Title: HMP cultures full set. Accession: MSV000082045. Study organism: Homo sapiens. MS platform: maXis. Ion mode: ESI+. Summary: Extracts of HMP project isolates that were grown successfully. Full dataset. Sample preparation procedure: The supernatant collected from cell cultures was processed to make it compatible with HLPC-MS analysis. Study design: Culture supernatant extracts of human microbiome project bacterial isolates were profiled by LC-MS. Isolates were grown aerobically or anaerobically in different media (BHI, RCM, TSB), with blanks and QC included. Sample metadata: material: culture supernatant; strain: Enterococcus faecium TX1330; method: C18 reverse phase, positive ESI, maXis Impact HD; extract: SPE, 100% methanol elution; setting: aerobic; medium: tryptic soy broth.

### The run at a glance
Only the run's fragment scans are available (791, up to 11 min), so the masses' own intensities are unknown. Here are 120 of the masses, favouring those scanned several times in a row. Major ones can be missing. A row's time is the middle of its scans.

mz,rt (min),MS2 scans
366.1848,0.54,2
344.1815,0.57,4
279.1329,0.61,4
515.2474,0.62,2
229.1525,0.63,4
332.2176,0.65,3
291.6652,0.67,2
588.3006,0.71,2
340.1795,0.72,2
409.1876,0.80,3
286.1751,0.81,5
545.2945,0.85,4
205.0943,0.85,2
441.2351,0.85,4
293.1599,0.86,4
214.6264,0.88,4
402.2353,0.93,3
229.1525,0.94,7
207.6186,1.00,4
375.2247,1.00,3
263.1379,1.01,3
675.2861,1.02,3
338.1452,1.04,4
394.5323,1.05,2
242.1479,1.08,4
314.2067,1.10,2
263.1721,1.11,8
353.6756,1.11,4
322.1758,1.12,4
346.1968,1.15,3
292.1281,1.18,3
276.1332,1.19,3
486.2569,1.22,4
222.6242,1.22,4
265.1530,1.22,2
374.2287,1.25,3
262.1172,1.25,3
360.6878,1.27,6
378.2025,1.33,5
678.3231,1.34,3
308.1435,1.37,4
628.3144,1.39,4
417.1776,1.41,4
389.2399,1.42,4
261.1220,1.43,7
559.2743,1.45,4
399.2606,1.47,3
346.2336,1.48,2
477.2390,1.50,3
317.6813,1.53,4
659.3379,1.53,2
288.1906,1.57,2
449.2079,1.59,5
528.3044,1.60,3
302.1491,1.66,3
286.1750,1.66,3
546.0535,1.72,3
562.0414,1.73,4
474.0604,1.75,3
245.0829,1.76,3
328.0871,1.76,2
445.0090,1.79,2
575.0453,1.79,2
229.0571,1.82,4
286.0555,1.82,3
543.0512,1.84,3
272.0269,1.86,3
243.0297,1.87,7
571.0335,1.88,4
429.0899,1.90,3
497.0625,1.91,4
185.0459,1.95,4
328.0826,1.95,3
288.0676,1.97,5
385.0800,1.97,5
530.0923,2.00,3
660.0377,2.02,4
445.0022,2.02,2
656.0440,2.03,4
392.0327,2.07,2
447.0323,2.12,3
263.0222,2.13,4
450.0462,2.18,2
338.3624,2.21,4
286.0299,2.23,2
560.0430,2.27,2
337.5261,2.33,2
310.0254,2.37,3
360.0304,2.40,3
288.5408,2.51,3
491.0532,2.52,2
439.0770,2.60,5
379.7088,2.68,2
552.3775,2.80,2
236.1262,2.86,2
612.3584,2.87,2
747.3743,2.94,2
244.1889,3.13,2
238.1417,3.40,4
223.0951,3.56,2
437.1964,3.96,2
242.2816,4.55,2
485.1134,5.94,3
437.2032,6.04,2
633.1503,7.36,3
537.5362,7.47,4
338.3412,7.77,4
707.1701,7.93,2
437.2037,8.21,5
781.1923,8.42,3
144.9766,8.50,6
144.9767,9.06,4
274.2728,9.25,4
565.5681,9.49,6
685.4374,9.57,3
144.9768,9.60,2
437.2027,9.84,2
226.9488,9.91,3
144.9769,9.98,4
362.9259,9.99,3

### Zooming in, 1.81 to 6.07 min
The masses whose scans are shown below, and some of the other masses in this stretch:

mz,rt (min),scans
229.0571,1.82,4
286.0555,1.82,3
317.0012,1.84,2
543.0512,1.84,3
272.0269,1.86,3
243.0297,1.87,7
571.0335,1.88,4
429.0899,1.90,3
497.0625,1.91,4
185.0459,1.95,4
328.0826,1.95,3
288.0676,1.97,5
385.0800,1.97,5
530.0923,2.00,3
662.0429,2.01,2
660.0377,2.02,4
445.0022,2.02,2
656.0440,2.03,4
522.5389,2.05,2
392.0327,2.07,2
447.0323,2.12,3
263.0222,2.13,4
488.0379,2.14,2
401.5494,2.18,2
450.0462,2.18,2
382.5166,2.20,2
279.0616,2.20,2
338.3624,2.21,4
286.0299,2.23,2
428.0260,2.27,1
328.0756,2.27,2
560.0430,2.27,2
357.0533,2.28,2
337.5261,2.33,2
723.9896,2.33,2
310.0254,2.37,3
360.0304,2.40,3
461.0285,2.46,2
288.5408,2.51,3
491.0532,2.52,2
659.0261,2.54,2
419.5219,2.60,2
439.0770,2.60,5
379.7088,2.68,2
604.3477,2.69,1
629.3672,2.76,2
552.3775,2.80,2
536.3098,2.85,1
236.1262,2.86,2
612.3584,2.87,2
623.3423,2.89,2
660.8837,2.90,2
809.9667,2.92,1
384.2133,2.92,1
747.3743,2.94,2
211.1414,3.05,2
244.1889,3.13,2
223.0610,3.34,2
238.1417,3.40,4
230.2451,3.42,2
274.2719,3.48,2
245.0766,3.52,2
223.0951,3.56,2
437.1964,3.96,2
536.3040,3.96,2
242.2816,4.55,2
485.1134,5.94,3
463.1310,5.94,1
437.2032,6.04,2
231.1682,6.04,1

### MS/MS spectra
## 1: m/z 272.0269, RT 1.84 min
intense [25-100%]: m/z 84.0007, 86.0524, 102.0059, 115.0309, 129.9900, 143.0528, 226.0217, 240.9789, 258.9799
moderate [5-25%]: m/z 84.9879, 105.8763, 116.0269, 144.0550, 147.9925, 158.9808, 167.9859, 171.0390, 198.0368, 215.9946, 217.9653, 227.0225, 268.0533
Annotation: Precursor loses CH2O2 to 226.0217.

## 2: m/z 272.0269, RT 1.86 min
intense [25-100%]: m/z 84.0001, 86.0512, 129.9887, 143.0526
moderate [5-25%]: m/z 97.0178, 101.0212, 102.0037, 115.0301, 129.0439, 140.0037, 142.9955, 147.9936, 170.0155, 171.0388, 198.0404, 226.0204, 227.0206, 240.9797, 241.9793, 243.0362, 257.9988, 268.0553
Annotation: Precursor loses CH2O2 to 226.0204.

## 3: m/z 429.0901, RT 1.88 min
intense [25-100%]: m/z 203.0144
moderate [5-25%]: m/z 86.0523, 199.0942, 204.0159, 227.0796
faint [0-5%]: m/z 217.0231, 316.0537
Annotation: Best ion formula, uncertain: C20H17N2O9+. May be an in-source fragment. (p = 0.83).
Fragment ions:
- 227.0796 = C13H11N2O2+
- 203.0144 = C2H7N2O9+

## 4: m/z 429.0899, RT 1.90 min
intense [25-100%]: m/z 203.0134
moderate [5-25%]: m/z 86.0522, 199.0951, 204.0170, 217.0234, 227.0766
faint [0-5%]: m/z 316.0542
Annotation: Best ion formula, uncertain: C20H17N2O9+. May be an in-source fragment. (p = 0.87)

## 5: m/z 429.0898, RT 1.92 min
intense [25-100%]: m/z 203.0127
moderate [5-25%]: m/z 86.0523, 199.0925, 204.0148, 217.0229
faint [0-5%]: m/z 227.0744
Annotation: Best ion formula, uncertain: C20H17N2O9+. May be an in-source fragment. (p = 0.85)

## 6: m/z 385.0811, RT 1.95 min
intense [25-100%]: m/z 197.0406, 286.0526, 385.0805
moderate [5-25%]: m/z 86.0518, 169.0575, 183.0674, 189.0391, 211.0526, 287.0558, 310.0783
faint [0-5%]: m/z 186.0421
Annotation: Formula candidates: C17H16F3N2O3S+, score 0.26; C14H17N4O7S+, score 0.21.

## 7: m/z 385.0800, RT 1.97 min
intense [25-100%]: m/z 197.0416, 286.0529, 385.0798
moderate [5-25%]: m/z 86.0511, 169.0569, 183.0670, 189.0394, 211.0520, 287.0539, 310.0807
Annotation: Formula candidates: C17H16F3N2O3S+, score 0.20.

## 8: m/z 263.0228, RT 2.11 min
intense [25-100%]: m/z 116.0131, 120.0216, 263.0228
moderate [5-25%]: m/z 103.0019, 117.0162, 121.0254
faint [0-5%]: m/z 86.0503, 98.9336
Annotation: Small ions: 103.0019 C3H3O4+. Formula candidates: C10H7N4O3S+, score 0.49.

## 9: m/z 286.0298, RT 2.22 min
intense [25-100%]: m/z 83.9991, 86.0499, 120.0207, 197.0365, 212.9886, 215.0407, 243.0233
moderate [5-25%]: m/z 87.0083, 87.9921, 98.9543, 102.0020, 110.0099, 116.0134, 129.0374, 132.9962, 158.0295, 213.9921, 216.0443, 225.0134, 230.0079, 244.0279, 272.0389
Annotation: Precursor loses HNCO to 243.0233. Small ions: 87.0083 C3H3O3+.

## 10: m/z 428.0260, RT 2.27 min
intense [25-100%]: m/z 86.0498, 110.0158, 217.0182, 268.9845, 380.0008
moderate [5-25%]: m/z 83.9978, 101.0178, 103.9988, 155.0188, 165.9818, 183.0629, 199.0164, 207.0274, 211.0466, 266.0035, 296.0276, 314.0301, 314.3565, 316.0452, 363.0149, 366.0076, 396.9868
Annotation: Unassigned.

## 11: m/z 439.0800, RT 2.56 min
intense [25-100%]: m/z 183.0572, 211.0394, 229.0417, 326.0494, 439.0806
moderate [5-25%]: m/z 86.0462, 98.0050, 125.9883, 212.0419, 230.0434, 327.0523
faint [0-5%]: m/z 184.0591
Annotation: Formula candidates: C18H19N2O9S+, score 0.24.

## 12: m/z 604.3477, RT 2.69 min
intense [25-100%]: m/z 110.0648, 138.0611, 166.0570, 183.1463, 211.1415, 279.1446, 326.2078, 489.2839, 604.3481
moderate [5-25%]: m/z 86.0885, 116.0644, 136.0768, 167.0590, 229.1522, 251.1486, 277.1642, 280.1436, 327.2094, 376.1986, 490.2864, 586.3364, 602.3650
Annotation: Ion C29H46N7O7+, likely [M+H]+ of C29H45N7O7; structure open. (p = 0.96).
Fragment ions:
- 604.3481 = C29H46N7O7+ precursor
- 586.3364 = C29H44N7O6+ loss of H2O
- 376.1986 = C18H26N5O4+
- 280.1436 = C17H18N3O+
- 211.1415 = C9H17N5O+•

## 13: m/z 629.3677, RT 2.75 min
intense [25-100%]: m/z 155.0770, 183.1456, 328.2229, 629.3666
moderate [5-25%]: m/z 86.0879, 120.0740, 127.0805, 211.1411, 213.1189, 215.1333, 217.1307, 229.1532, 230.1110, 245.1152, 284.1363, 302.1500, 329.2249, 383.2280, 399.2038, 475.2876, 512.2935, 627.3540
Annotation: Tentatively CCC(C)C(NC(=O)C1CCCN1C(=O)C(Cc1ccccc1)NC(=O)C1CCCN1C(=O)CN)C(=O)NC(C(=O)O)C(C)C or a related isomer (C32H48N6O7, [M+H]+). (p = 0.51). Likely class: Polypeptides.
Fragment ions:
- 629.3666 = C32H49N6O7+ precursor
- 512.2935 = C23H40N6O7+•
- 399.2038 = C21H27N4O4+
- 383.2280 = C18H31N4O5+
- 328.2229 = C16H30N3O4+
- 302.1500 = C16H20N3O3+
- 229.1532 = C11H21N2O3+
- 213.1189 = C5H17N4O5+
- 211.1411 = C6H19N4O4+
Ranked candidates for C32H48N6O7 [M+H]+:
- CCC(C)C(NC(=O)C1CCCN1C(=O)C(Cc1ccccc1)NC(=O)C1CCCN1C(=O)CN)C(=O)NC(C(=O)O)C(C)C, p=0.28
- CC(C)CC(NC(=O)C1CCCN1C(=O)C(Cc1ccccc1)NC(=O)C1CCCN1C(=O)CN)C(=O)NC(C(=O)O)C(C)C (in silico), p=0.05
- not listed, p=0.67

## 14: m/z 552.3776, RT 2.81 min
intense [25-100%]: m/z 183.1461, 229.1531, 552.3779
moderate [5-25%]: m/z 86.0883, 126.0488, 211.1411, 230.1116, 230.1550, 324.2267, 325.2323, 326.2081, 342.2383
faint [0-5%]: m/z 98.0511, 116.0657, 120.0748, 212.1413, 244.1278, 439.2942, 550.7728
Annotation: Ion C28H50N5O6+, likely [M+H]+ of C28H49N5O6; structure open. (p = 0.87).
Fragment ions:
- 552.3779 = C28H50N5O6+ precursor
- 342.2383 = C17H32N3O4+
- 324.2267 = C17H30N3O3+
- 230.1116 = C9H16N3O4+
- 229.1531 = C11H21N2O3+
- 211.1411 = C6H19N4O4+
Ranked candidates for C28H49N5O6 [M+H]+:
- CCC(C)C(N)C(=O)N1CCCC1C(=O)NC(C(=O)N1CCCC1C(=O)NC(C(=O)O)C(C)CC)C(C)CC (in silico), p=0.15
- CC(C)CC(N)C(=O)N1CCCC1C(=O)NC(CC(C)C)C(=O)N1CCCC1C(=O)NC(CC(C)C)C(=O)O, p=0.05
- not listed, p=0.80

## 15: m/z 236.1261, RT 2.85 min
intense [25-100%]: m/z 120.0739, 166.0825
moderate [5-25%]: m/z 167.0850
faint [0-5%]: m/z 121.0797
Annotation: Composition C13H18NO3+; not identified further. This scan alone may not settle the call. Much of the strong signal is not assigned to this ion.

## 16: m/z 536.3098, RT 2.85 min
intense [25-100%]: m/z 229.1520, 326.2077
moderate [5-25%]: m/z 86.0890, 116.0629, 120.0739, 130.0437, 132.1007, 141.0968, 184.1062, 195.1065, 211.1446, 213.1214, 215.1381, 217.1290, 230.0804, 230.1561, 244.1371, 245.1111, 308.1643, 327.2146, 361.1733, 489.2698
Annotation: Ion C26H42N5O7+, likely [M+H]+ of C26H41N5O7; structure open. This scan alone may not settle the call. (p = 0.80).
Fragment ions:
- 489.2698 = C25H37N4O6+ loss of CH5NO
- 326.2077 = C16H28N3O4+
- 230.0804 = C13H12NO3+
- 217.1290 = C8H17N4O3+
- 215.1381 = C10H19N2O3+
- 211.1446 = C11H19N2O2+
- 184.1062 = C8H14N3O2+
- 132.1007 = C6H14NO2+

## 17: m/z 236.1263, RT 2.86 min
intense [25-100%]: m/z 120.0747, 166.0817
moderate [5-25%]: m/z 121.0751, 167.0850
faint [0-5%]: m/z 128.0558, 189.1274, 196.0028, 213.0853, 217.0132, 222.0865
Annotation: Best ion formula, uncertain: C13H18NO3+. This scan alone may not settle the call. Much of the strong signal is not assigned to this ion.

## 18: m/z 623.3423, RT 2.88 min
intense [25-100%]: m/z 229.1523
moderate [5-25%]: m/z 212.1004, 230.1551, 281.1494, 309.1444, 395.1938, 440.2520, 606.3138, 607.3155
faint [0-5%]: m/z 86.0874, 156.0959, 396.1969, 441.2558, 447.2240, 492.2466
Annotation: Ion C29H47N6O9+, likely [M+H]+ of C29H46N6O9; structure open. (p = 0.79).
Fragment ions:
- 606.3138 = C29H44N5O9+ loss of NH3
- 395.1938 = C18H27N4O6+

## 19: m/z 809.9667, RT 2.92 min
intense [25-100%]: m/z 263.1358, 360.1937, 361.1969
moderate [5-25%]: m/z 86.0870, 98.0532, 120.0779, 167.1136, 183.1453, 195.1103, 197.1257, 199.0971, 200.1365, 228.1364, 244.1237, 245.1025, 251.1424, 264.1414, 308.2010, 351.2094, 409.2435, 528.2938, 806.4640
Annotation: No annotation.

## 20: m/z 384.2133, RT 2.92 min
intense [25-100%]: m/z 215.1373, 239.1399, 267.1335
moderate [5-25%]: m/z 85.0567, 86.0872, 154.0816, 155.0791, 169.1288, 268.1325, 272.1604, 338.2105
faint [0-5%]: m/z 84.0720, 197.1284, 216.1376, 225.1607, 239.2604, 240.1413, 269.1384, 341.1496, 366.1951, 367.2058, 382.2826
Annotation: Ion C18H30N3O6+, likely [M+H]+ of C18H29N3O6; structure open. (p = 0.91).
Fragment ions:
- 272.1604 = C12H22N3O4+ loss of C6H8O2
- 268.1325 = C17H18NO2+
- 267.1335 = C13H19N2O4+ loss of C5H11NO2
- 239.1399 = C12H19N2O3+ loss of C6H11NO3
- 225.1607 = C12H21N2O2+ loss of C6H9NO4
- 215.1373 = C10H19N2O3+ loss of C8H11NO3
- 154.0816 = C3H12N3O4+

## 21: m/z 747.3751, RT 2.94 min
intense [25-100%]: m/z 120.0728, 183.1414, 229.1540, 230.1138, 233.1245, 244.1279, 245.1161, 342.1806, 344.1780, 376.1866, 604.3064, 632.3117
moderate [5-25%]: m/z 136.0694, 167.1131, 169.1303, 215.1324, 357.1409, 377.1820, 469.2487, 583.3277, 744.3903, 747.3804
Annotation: Ion C39H51N6O9+, likely [M+H]+ of C39H50N6O9; structure open. This scan alone may not settle the call. (p = 0.88).
Fragment ions:
- 469.2487 = C30H33N2O3+
- 376.1866 = C19H26N3O5+
- 342.1806 = C19H24N3O3+
- 245.1161 = C15H17O3+
- 244.1279 = C10H18N3O4+
- 233.1245 = C8H17N4O4+
- 230.1138 = C9H16N3O4+
- 229.1540 = C11H21N2O3+
- 167.1131 = C4H15N4O3+

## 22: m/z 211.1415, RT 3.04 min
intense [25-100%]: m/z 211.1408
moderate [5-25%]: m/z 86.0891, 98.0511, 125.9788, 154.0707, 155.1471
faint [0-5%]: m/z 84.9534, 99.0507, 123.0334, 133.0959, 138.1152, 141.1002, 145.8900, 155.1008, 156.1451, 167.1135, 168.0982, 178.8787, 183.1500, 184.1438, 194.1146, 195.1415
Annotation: Precursor loses NH3 to 194.1146. Small ions: 133.0959 C5H13N2O2+.

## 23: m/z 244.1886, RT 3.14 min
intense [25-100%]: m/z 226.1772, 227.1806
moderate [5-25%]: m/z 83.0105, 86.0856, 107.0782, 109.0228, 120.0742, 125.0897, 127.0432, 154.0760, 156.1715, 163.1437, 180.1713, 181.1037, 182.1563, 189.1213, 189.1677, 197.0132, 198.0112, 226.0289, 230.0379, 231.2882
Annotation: Composition C13H26NO3+; not identified further. This scan alone may not settle the call. Much of the strong signal is not assigned to this ion.

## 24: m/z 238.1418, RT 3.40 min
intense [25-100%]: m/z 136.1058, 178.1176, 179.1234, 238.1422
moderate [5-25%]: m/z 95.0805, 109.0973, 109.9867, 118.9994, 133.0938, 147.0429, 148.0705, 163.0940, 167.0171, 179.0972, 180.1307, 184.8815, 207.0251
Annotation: Best ion formula, uncertain: C13H20NO3+. This scan alone may not settle the call. Much of the strong signal is not assigned to this ion.

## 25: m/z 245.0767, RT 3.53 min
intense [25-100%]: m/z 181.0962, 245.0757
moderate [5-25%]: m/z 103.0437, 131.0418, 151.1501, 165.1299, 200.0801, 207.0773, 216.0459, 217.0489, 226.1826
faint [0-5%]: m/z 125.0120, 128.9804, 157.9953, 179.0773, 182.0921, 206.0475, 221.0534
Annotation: Best ion formula, uncertain: C12H14NaO4+. This scan alone may not settle the call.

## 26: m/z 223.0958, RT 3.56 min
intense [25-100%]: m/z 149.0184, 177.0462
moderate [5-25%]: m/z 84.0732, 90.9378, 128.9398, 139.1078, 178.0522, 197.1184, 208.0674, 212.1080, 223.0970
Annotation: Best ion formula, uncertain: C12H15O4+. Much of the strong signal is not assigned to this ion.

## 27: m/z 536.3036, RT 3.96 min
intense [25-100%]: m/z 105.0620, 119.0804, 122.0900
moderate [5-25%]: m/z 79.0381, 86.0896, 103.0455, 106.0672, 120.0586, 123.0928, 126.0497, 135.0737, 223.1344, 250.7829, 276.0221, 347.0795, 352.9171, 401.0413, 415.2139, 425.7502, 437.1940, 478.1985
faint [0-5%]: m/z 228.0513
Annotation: Small ions: 119.0804 C4H11N2O2+, 79.0381 C2H7O3+.

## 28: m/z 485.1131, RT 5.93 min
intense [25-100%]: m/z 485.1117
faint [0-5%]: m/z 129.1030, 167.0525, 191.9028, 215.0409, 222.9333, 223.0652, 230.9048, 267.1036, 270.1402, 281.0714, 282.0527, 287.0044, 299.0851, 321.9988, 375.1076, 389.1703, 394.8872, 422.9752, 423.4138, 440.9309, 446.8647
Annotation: Reads as siloxane background ion. (p = 0.71)

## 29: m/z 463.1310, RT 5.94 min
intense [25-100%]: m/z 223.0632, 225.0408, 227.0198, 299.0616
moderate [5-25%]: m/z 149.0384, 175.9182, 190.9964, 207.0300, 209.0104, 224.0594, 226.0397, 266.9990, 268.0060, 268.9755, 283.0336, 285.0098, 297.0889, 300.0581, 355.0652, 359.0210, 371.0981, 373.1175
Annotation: Reads as siloxane background ion. (p = 0.92)

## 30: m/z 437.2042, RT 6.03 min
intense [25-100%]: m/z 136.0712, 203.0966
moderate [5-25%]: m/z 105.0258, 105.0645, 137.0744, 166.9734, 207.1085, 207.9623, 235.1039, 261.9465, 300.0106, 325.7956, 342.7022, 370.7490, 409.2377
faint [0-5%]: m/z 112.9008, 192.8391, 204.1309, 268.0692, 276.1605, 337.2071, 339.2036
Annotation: Best ion formula, uncertain: C20H29N4O7+. Much of the strong signal is not assigned to this ion.

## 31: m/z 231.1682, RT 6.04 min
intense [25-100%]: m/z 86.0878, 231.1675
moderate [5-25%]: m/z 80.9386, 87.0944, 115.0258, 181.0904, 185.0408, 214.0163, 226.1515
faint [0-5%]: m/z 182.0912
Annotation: Best ion formula, uncertain: C11H23N2O3+. This scan alone may not settle the call. Much of the strong signal is not assigned to this ion.

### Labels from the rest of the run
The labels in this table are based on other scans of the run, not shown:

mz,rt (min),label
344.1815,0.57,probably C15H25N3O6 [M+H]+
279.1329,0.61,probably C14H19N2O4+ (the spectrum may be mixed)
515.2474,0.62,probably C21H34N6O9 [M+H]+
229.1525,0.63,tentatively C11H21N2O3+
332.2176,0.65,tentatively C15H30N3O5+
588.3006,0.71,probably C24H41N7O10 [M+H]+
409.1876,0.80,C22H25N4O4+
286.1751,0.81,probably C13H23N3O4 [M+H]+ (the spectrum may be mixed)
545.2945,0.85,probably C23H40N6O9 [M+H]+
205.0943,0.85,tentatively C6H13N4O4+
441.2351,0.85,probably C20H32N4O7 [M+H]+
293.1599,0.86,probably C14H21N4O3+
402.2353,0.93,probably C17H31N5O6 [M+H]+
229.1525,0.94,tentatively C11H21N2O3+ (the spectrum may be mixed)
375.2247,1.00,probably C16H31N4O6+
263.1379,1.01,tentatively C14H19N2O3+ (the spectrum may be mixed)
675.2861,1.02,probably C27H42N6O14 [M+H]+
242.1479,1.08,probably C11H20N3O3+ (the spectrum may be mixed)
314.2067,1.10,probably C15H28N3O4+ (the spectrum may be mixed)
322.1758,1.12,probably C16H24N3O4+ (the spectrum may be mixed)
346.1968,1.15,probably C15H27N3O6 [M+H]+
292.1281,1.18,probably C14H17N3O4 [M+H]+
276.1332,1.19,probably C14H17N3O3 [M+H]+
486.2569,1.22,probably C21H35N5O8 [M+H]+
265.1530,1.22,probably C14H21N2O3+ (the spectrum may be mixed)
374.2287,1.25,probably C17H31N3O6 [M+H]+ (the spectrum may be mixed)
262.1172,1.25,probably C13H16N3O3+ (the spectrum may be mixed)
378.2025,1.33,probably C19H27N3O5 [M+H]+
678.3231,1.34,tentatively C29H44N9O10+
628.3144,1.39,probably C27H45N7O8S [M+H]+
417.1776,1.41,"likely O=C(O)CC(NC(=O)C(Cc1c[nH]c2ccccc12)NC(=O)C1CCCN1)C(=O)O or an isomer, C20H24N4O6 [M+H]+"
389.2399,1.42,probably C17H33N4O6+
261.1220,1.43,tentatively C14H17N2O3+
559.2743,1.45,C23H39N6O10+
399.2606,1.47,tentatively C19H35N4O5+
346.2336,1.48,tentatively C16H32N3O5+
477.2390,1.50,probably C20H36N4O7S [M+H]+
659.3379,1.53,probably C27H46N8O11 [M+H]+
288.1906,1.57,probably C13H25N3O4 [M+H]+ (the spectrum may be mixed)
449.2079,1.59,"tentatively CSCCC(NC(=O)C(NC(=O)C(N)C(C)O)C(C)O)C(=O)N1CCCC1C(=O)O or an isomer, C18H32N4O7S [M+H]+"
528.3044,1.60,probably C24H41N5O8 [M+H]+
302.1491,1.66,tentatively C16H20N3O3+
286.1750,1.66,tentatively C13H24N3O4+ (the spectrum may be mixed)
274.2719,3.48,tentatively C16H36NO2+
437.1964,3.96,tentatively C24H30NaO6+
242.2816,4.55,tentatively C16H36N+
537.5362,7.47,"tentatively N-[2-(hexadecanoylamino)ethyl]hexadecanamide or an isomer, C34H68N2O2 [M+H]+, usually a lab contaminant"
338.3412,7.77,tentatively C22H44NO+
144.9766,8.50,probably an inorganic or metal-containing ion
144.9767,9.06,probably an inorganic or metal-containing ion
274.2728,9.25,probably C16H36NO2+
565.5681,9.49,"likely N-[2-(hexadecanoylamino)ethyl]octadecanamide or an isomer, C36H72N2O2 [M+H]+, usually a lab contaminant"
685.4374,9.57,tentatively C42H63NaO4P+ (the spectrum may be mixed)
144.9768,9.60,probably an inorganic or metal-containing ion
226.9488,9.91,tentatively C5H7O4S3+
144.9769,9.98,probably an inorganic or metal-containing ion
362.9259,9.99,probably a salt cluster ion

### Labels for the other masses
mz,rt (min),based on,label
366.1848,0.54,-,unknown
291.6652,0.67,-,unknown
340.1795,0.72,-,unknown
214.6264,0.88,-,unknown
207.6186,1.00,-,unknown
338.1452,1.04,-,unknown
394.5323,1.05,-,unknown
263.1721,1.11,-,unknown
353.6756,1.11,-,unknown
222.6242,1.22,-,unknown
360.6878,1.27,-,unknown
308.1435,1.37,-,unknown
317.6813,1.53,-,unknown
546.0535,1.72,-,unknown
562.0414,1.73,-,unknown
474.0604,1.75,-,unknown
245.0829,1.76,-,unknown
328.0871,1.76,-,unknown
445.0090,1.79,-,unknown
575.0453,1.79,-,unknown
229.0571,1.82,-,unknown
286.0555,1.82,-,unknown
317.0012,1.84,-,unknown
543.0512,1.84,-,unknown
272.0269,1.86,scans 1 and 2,unknown
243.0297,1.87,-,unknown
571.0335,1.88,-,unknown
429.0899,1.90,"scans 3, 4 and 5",tentatively C20H17N2O9+
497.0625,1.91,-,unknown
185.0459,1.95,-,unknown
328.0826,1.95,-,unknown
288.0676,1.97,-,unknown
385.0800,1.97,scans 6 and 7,unknown
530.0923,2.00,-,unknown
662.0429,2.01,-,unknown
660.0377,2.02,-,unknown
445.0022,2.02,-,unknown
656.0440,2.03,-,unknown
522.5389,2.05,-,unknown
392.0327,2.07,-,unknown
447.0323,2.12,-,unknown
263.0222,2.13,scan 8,unknown
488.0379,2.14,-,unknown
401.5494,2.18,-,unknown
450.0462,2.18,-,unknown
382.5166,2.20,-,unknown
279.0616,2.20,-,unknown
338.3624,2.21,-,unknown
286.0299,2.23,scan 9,unknown
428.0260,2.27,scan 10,unknown
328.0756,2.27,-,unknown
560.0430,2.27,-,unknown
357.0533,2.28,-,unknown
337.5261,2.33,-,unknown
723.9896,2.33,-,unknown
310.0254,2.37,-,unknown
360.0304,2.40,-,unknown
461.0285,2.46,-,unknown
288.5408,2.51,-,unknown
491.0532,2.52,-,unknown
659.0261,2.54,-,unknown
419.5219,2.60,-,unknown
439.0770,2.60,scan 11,unknown
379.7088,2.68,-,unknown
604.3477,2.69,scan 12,probably C29H45N7O7 [M+H]+
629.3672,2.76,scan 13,"tentatively CCC(C)C(NC(=O)C1CCCN1C(=O)C(Cc1ccccc1)NC(=O)C1CCCN1C(=O)CN)C(=O)NC(C(=O)O)C(C)C or an isomer, C32H48N6O7 [M+H]+"
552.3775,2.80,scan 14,probably C28H49N5O6 [M+H]+
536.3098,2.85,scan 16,probably C26H41N5O7 [M+H]+
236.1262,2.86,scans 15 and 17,probably C13H18NO3+ (the spectrum may be mixed)
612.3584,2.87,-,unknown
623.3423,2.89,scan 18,probably C29H46N6O9 [M+H]+
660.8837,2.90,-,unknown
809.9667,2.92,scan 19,unknown
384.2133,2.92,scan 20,probably C18H29N3O6 [M+H]+
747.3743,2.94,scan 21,probably C39H50N6O9 [M+H]+
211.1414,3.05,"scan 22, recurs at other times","unknown (perhaps background, or a peak's tail)"
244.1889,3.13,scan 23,probably C13H26NO3+ (the spectrum may be mixed)
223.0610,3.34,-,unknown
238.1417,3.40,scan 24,tentatively C13H20NO3+ (the spectrum may be mixed)
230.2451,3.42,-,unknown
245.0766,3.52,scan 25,tentatively C12H14NaO4+
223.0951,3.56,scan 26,tentatively C12H15O4+ (the spectrum may be mixed)
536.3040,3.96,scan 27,unknown
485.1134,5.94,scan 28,probably a siloxane background ion
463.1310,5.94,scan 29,probably a siloxane background ion
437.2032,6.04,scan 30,tentatively C20H29N4O7+ (the spectrum may be mixed)
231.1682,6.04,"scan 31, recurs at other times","tentatively C11H23N2O3+ (the spectrum may be mixed) (perhaps background, or a peak's tail)"
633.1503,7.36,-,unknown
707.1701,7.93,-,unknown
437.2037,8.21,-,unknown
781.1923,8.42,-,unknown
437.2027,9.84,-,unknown